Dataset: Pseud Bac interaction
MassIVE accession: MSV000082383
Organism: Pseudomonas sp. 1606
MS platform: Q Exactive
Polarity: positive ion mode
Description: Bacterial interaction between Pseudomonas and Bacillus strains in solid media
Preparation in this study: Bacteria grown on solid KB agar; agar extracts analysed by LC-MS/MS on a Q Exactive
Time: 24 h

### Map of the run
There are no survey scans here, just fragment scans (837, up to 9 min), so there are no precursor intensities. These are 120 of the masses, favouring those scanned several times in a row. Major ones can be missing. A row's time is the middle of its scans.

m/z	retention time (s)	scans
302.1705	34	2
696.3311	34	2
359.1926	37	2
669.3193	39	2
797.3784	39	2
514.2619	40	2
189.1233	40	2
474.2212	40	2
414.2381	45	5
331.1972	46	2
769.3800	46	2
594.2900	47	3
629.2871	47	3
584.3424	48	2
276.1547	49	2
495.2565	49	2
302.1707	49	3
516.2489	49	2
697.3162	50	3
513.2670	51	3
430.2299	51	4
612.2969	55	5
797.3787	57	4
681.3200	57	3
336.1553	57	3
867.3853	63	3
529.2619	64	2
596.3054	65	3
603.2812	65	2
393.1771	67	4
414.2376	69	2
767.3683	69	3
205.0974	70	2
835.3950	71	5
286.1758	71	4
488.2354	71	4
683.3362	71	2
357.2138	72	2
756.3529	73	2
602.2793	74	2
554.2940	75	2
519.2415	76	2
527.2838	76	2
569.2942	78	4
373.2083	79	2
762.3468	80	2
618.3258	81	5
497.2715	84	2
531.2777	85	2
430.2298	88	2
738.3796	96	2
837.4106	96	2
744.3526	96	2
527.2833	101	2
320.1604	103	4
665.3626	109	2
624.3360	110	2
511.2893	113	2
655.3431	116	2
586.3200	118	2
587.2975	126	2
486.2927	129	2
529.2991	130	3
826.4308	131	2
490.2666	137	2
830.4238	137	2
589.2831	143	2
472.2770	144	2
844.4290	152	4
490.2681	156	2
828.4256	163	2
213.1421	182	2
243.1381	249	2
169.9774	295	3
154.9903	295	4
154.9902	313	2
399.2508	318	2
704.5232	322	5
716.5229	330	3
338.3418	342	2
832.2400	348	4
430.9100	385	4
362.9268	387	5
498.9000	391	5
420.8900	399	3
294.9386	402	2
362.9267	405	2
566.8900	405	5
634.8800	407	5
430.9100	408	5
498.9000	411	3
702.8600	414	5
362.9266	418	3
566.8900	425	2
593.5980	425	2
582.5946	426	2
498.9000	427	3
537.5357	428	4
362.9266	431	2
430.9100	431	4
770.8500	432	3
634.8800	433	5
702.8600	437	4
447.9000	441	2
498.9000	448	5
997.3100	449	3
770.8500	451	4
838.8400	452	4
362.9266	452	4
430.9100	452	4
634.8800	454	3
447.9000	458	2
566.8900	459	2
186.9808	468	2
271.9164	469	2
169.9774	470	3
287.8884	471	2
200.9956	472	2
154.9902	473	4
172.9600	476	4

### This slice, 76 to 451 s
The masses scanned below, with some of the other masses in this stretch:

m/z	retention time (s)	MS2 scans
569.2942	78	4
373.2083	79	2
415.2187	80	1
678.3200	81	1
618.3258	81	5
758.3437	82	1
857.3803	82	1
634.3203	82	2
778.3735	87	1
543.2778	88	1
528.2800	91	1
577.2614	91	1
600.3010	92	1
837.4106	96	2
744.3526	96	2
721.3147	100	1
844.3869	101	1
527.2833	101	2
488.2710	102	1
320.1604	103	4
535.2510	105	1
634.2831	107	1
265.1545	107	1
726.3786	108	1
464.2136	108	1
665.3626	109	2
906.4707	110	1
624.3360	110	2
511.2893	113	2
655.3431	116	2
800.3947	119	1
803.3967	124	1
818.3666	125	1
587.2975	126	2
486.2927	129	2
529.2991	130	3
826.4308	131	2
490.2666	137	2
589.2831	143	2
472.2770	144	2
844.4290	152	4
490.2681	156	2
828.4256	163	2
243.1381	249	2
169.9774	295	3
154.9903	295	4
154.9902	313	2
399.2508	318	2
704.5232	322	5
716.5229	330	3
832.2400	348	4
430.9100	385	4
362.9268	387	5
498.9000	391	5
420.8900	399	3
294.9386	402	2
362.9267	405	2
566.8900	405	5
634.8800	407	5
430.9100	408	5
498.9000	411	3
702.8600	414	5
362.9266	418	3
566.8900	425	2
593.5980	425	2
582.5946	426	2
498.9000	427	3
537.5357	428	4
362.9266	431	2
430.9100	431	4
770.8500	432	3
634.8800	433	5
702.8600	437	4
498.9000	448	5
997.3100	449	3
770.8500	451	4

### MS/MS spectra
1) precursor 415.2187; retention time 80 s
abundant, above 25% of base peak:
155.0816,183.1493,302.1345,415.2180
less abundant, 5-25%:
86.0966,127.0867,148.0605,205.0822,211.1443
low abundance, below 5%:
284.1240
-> C18H31N4O7+; most likely C18H30N4O7 as [M+H]+. No structure assigned. Confidence 0.94. Likely class: Polypeptides.
Chance of each structure for C18H30N4O7 [M+H]+:
  CCC(C)C(N)C(=O)N1CCCC1C(=O)NCC(=O)NC(CCC(=O)O)C(=O)O (in silico), p=0.07
  CC(C)CC(N)C(=O)N1CCCC1C(=O)NCC(=O)NC(CCC(=O)O)C(=O)O (in silico), p=0.06
  other, p=0.87
Peaks:
  86.0966 C5H12N+
  148.0605 C5H10NO4+
  183.1493 C10H19N2O+
  205.0822 C7H13N2O5+
  211.1443 C11H19N2O2+
  302.1345 C12H20N3O6+
  415.2180 C18H31N4O7+ precursor

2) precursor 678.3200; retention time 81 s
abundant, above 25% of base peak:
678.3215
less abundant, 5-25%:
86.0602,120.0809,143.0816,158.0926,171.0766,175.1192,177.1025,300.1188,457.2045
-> C29H44N9O10+; most likely C29H43N9O10 as [M+H]+. No structure assigned. Confidence 0.99.
Chance of each structure for C29H43N9O10 [M+H]+:
  NCC(=O)NC(Cc1ccccc1)C(=O)N1CC(O)CC1C(=O)NCC(=O)NC(CCC(=O)O)C(=O)NC(CCCN=C(N)N)C(=O)O, p=0.16
  other, p=0.84
Peaks:
  86.0602 C4H8NO+
  120.0809 C8H10N+
  143.0816 C6H11N2O2+
  158.0926 C6H12N3O2+
  171.0766 C7H11N2O3+
  175.1192 C6H15N4O2+
  177.1025 C10H13N2O+
  300.1188 C12H18N3O6+
  457.2045 C18H29N6O8+
  678.3215 C29H44N9O10+ precursor

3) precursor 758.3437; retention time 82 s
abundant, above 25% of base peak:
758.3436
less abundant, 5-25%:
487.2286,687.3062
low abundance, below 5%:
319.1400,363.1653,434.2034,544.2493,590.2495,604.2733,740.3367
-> C32H49N9NaO11+; most likely C32H49N9O11 as [M+Na]+. No structure assigned. Confidence 0.76.
Peaks:
  687.3062 C29H44N8NaO10+ loss of C3H5NO
  740.3367 C32H47N9NaO10+ loss of H2O
  758.3436 C32H49N9NaO11+ precursor

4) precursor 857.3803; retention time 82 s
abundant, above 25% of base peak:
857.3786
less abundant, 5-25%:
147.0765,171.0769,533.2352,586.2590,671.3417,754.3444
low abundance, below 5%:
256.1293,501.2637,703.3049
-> Ion formula probably C36H54N10NaO13+. This ion alone may not settle the call. Confidence 0.69.
Peaks:
  147.0765 C5H11N2O3+
  171.0769 C7H11N2O3+
  256.1293 C11H18N3O4+
  754.3444 C30H51N8NaO13+•
  857.3786 C36H54N10NaO13+ precursor

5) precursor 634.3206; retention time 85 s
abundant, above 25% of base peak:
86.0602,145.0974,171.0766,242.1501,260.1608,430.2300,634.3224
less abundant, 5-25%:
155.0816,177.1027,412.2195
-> C29H44N7O9+; most likely C29H43N7O9 as [M+H]+. No structure assigned. Confidence 0.92.
Peaks:
  86.0602 C4H8NO+
  145.0974 C6H13N2O2+
  171.0766 C7H11N2O3+
  177.1027 C10H13N2O+
  242.1501 C11H20N3O3+
  260.1608 C11H22N3O4+
  412.2195 C18H30N5O6+
  430.2300 C18H32N5O7+
  634.3224 C29H44N7O9+ precursor

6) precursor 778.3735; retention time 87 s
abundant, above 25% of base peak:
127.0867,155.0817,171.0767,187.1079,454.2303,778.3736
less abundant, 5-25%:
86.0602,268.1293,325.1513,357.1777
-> C34H52N9O12+; most likely C34H51N9O12 as [M+H]+. No structure assigned. Confidence 0.94.
Chance of each structure for C34H51N9O12 [M+H]+:
  CC(NC(=O)C1CCCN1C(=O)CNC(=O)C1CC(O)CN1C(=O)C1CCCN1C(=O)CNC(=O)C1CC(O)CN1C(=O)C1CCCN1C(=O)CN)C(=O)O (in silico), p=0.18
  other, p=0.82
Peaks:
  86.0602 C4H8NO+
  171.0767 C7H11N2O3+
  187.1079 C8H15N2O3+
  268.1293 C12H18N3O4+
  778.3736 C34H52N9O12+ precursor

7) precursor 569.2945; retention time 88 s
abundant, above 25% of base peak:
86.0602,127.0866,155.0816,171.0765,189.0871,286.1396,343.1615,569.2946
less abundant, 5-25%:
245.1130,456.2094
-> C25H41N6O9+; most likely C25H40N6O9 as [M+H]+. No structure assigned. Confidence 0.93.
Peaks:
  86.0602 C4H8NO+
  171.0765 C7H11N2O3+
  189.0871 C7H13N2O4+
  245.1130 C10H17N2O5+
  286.1396 C12H20N3O5+
  343.1615 C14H23N4O6+
  456.2094 C19H30N5O8+
  569.2946 C25H41N6O9+ precursor

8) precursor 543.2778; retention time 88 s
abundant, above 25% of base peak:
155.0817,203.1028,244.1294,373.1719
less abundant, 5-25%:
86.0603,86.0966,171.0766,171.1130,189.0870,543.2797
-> C23H39N6O9+; most likely C23H38N6O9 as [M+H]+. No structure assigned. Confidence 0.91.
Peaks:
  86.0603 C4H8NO+
  86.0966 C5H12N+
  171.0766 C7H11N2O3+
  171.1130 C8H15N2O2+
  189.0870 C7H13N2O4+
  203.1028 C8H15N2O4+
  244.1294 C10H18N3O4+
  373.1719 C15H25N4O7+
  543.2797 C23H39N6O9+ precursor

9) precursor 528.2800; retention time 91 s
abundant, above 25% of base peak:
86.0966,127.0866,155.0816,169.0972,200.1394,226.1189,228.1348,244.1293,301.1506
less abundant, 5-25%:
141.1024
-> C22H38N7O8+; most likely C22H37N7O8 as [M+H]+. No structure assigned. Confidence 0.93.
Peaks:
  86.0966 C5H12N+
  141.1024 C7H13N2O+
  169.0972 C8H13N2O2+
  200.1394 C9H18N3O2+
  226.1189 C10H16N3O3+
  228.1348 C10H18N3O3+
  244.1293 C10H18N3O4+
  301.1506 C12H21N4O5+

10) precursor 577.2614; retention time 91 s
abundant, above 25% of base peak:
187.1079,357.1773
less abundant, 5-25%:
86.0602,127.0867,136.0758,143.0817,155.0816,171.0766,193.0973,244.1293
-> C26H37N6O9+; most likely C26H36N6O9 as [M+H]+. No structure assigned. Confidence 0.97.
Chance of each structure for C26H36N6O9 [M+H]+:
  CC(NC(=O)C1CCCN1C(=O)CNC(=O)C1CC(O)CN1C(=O)C(Cc1ccc(O)cc1)NC(=O)CN)C(=O)O (in silico), p=0.16
  other, p=0.84
Peaks:
  86.0602 C4H8NO+
  136.0758 C8H10NO+
  143.0817 C6H11N2O2+
  171.0766 C7H11N2O3+
  187.1079 C8H15N2O3+
  193.0973 C10H13N2O2+
  244.1293 C10H18N3O4+
  357.1773 C15H25N4O6+

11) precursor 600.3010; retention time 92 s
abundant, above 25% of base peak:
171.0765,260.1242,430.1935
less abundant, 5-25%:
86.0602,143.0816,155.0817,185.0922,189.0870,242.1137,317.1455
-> C25H42N7O10+; most likely C25H41N7O10 as [M+H]+. No structure assigned. Confidence 0.81.
Peaks:
  86.0602 C4H8NO+
  143.0816 C6H11N2O2+
  171.0765 C7H11N2O3+
  185.0922 C8H13N2O3+
  189.0870 C7H13N2O4+
  242.1137 C10H16N3O4+
  260.1242 C10H18N3O5+
  430.1935 C17H28N5O8+

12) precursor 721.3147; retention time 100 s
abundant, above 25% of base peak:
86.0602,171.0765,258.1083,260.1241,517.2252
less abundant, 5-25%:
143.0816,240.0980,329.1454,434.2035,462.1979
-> C31H45N8O12+; most likely C31H44N8O12 as [M+H]+. No structure assigned. Confidence 0.93.
Peaks:
  86.0602 C4H8NO+
  143.0816 C6H11N2O2+
  171.0765 C7H11N2O3+
  240.0980 C10H14N3O4+
  258.1083 C10H16N3O5+
  260.1241 C10H18N3O5+
  517.2252 C20H33N6O10+

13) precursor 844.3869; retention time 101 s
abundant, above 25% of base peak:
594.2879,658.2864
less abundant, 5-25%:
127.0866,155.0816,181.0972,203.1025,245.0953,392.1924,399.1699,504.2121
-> No annotation.

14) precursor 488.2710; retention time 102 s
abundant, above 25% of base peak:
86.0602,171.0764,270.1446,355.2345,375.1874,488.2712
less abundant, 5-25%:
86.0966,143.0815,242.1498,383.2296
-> C21H38N5O8+; most likely C21H37N5O8 as [M+H]+. No structure assigned. Confidence 0.96.
Peaks:
  86.0602 C4H8NO+
  86.0966 C5H12N+
  143.0815 C6H11N2O2+
  171.0764 C7H11N2O3+
  242.1498 C11H20N3O3+
  270.1446 C12H20N3O4+
  355.2345 C17H31N4O4+
  375.1874 C15H27N4O7+
  383.2296 C18H31N4O5+
  488.2712 C21H38N5O8+ precursor

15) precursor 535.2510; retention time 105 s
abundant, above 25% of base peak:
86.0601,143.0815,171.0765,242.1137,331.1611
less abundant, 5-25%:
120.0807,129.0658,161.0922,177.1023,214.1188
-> C24H35N6O8+; most likely C24H34N6O8 as [M+H]+. No structure assigned. Confidence 0.99. Likely class: Carboxylic acids and derivatives.
Chance of each structure for C24H34N6O8 [M+H]+:
  CC(NC(=O)C(C)NC(=O)CNC(=O)C1CC(O)CN1C(=O)C(Cc1ccccc1)NC(=O)CN)C(=O)O (in silico), p=0.19
  other, p=0.81
Peaks:
  86.0601 C4H8NO+
  120.0807 C8H10N+
  129.0658 C5H9N2O2+
  143.0815 C6H11N2O2+
  161.0922 C6H13N2O3+
  171.0765 C7H11N2O3+
  177.1023 C10H13N2O+
  214.1188 C9H16N3O3+
  242.1137 C10H16N3O4+
  331.1611 C13H23N4O6+

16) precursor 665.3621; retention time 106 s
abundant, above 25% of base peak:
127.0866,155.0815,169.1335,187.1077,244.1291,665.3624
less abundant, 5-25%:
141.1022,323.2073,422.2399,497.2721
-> C30H49N8O9+; most likely C30H48N8O9 as [M+H]+. No structure assigned. Confidence 0.91.
Chance of each structure for C30H48N8O9 [M+H]+:
  CC(N)C(=O)N1CCCC1C(=O)NCC(=O)N1CCCC1C(=O)NC(C(=O)NCC(=O)N1CCCC1C(=O)NC(C)C(=O)O)C(C)C (in silico), p=0.22
  other, p=0.78
Peaks:
  141.1022 C7H13N2O+
  169.1335 C9H17N2O+
  187.1077 C8H15N2O3+
  244.1291 C10H18N3O4+
  497.2721 C22H37N6O7+
  665.3624 C30H49N8O9+ precursor

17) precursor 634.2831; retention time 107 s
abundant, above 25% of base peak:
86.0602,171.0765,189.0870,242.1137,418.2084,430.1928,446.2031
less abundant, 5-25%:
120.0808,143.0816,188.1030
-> C28H40N7O10+; most likely C28H39N7O10 as [M+H]+. No structure assigned. Confidence 0.93.
Peaks:
  86.0602 C4H8NO+
  120.0808 C8H10N+
  143.0816 C6H11N2O2+
  171.0765 C7H11N2O3+
  188.1030 C7H14N3O3+
  189.0870 C7H13N2O4+
  242.1137 C10H16N3O4+
  430.1928 C17H28N5O8+

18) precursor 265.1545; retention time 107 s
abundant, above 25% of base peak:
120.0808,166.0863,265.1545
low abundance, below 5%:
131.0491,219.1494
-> Tentatively 2-(5-aminopentanoylamino)-3-phenylpropanoic acid, NCCCCC(=O)NC(Cc1ccccc1)C(=O)O or a related isomer (C14H20N2O3, [M+H]+). Confidence 0.51. Likely class: Carboxylic acids and derivatives.
Chance of each structure for C14H20N2O3 [M+H]+:
  2-(5-aminopentanoylamino)-3-phenylpropanoic acid, NCCCCC(=O)NC(Cc1ccccc1)C(=O)O, p=0.24
  2-(4-aminopentanoylamino)-3-phenylpropanoic acid, CC(N)CCC(=O)NC(Cc1ccccc1)C(=O)O, p=0.11
  2-[(4-amino-2-methylbutanoyl)amino]-3-phenylpropanoic acid, CC(CCN)C(=O)NC(Cc1ccccc1)C(=O)O, p=0.04
  other, p=0.61
Peaks:
  120.0808 C8H10N+
  131.0491 C9H7O+
  166.0863 C9H12NO2+ loss of C5H9NO
  219.1494 C13H19N2O+ loss of CH2O2
  265.1545 C14H21N2O3+ precursor

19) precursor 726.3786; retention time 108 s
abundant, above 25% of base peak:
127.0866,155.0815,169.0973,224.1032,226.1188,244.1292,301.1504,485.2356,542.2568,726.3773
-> C31H52N9O11+; most likely C31H51N9O11 as [M+H]+. No structure assigned. Confidence 0.94. Likely class: Polypeptides.
Peaks:
  169.0973 C8H13N2O2+
  224.1032 C10H14N3O3+
  226.1188 C10H16N3O3+
  244.1292 C10H18N3O4+
  485.2356 C20H33N6O8+
  542.2568 C22H36N7O9+
  726.3773 C31H52N9O11+ precursor

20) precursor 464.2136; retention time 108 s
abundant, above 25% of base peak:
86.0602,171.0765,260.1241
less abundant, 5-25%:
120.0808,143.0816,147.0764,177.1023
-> C21H30N5O7+; most likely C21H29N5O7 as [M+H]+. No structure assigned. Confidence 0.99. Likely class: Carboxylic acids and derivatives.
Chance of each structure for C21H29N5O7 [M+H]+:
  CC(NC(=O)CNC(=O)C1CC(O)CN1C(=O)C(Cc1ccccc1)NC(=O)CN)C(=O)O (in silico), p=0.22
  other, p=0.78
Peaks:
  86.0602 C4H8NO+
  120.0808 C8H10N+
  143.0816 C6H11N2O2+
  147.0764 C5H11N2O3+
  171.0765 C7H11N2O3+
  177.1023 C10H13N2O+
  260.1241 C10H18N3O5+

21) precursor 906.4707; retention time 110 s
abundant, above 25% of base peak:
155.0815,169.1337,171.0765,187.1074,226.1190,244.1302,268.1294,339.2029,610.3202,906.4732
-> By mass alone: 171.0765 C7H11N2O3+, 169.1337 C9H17N2O+.

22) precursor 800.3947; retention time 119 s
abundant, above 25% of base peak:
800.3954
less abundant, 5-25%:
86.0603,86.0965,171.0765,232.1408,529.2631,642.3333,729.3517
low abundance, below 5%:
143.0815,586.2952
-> Ion formula probably C35H55N9NaO11+. This ion alone may not settle the call. Confidence 0.54.
Peaks:
  86.0603 C4H8NO+
  86.0965 C5H12N+
  143.0815 C6H11N2O2+
  171.0765 C7H11N2O3+
  232.1408 C8H18N5O3+
  800.3954 C35H55N9NaO11+ precursor

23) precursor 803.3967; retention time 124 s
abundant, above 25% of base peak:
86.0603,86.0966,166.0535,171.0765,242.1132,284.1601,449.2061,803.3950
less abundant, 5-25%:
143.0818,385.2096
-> By mass alone: 171.0765 C7H11N2O3+, 143.0818 C6H11N2O2+, 86.0966 C5H12N+, 86.0603 C4H8NO+.

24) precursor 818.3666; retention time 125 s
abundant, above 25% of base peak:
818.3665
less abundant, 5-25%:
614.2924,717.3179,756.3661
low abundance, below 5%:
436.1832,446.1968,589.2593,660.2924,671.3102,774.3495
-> Ion formula probably C34H53N9NaO13+. Confidence 0.51.
Peaks:
  660.2924 C23H43N9NaO12+
  756.3661 C33H51N9NaO10+ loss of CH2O3
  818.3665 C34H53N9NaO13+ precursor

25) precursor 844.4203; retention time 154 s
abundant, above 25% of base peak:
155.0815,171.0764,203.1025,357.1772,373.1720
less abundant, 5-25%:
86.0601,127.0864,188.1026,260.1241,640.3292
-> Ion formula probably C39H58N9O12+. Confidence 0.53.
Peaks:
  86.0601 C4H8NO+
  171.0764 C7H11N2O3+
  188.1026 C7H14N3O3+
  203.1025 C8H15N2O4+
  260.1241 C10H18N3O5+
  640.3292 C28H46N7O10+

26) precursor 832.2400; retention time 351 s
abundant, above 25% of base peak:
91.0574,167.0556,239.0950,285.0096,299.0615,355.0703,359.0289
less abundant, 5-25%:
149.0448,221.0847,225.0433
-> Likely siloxane background ion. Confidence 0.95.

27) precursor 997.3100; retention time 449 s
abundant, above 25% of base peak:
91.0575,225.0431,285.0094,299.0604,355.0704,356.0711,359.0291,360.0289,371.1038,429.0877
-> Likely siloxane background ion. Confidence 0.95.

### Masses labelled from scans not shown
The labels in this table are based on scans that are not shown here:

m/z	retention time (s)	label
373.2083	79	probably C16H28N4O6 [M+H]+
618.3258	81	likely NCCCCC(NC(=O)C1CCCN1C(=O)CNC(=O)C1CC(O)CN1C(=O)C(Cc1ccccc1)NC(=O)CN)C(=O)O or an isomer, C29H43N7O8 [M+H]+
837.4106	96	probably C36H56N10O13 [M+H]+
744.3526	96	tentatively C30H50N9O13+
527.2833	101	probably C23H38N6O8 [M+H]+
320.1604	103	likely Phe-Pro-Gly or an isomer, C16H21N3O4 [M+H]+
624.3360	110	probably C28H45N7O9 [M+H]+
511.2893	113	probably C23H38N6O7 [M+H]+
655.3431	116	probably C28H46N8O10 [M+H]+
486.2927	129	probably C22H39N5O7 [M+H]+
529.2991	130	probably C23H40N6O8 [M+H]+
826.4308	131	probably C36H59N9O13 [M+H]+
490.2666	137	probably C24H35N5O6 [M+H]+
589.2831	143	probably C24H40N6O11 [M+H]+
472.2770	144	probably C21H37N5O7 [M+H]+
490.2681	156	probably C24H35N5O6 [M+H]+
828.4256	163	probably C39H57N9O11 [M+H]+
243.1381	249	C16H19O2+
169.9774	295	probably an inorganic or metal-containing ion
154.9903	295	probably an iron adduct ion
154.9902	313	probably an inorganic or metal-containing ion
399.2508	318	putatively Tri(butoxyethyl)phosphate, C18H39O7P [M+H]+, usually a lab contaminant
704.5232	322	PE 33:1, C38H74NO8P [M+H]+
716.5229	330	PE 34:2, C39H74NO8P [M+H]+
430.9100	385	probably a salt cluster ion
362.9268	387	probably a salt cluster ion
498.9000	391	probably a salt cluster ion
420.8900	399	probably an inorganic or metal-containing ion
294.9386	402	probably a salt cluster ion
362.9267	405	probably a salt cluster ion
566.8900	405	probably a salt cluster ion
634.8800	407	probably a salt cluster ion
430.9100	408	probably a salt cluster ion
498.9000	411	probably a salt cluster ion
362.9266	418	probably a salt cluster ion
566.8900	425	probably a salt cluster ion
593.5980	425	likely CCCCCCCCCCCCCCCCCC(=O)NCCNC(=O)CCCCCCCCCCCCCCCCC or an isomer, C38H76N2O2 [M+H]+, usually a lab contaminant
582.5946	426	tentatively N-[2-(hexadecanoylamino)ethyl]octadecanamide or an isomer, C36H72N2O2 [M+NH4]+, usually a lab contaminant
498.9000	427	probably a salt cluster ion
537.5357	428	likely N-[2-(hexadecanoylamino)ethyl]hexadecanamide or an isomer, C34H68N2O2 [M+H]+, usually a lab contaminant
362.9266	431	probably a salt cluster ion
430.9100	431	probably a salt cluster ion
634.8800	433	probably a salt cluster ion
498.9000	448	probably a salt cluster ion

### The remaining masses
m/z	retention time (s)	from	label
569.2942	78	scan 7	probably C25H40N6O9 [M+H]+
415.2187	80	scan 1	probably C18H30N4O7 [M+H]+
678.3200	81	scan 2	probably C29H43N9O10 [M+H]+
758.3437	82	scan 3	probably C32H49N9O11 [M+Na]+
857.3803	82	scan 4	tentatively C36H54N10NaO13+
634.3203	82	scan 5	probably C29H43N7O9 [M+H]+
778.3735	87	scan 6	probably C34H51N9O12 [M+H]+
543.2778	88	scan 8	probably C23H38N6O9 [M+H]+
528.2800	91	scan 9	probably C22H37N7O8 [M+H]+
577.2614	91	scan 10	probably C26H36N6O9 [M+H]+
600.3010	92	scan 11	probably C25H41N7O10 [M+H]+
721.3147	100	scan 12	probably C31H44N8O12 [M+H]+
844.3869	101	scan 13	unknown
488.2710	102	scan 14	probably C21H37N5O8 [M+H]+
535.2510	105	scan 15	probably C24H34N6O8 [M+H]+
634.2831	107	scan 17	probably C28H39N7O10 [M+H]+
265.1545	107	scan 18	tentatively 2-(5-aminopentanoylamino)-3-phenylpropanoic acid or an isomer, C14H20N2O3 [M+H]+
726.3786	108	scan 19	probably C31H51N9O11 [M+H]+
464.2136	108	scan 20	probably C21H29N5O7 [M+H]+
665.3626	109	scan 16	probably C30H48N8O9 [M+H]+
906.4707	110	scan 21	unknown
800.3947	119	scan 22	tentatively C35H55N9NaO11+
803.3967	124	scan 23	unknown
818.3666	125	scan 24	tentatively C34H53N9NaO13+
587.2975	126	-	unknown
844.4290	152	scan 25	tentatively C39H58N9O12+
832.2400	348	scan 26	probably a siloxane background ion
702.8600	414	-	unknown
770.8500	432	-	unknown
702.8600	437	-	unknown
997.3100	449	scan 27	probably a siloxane background ion
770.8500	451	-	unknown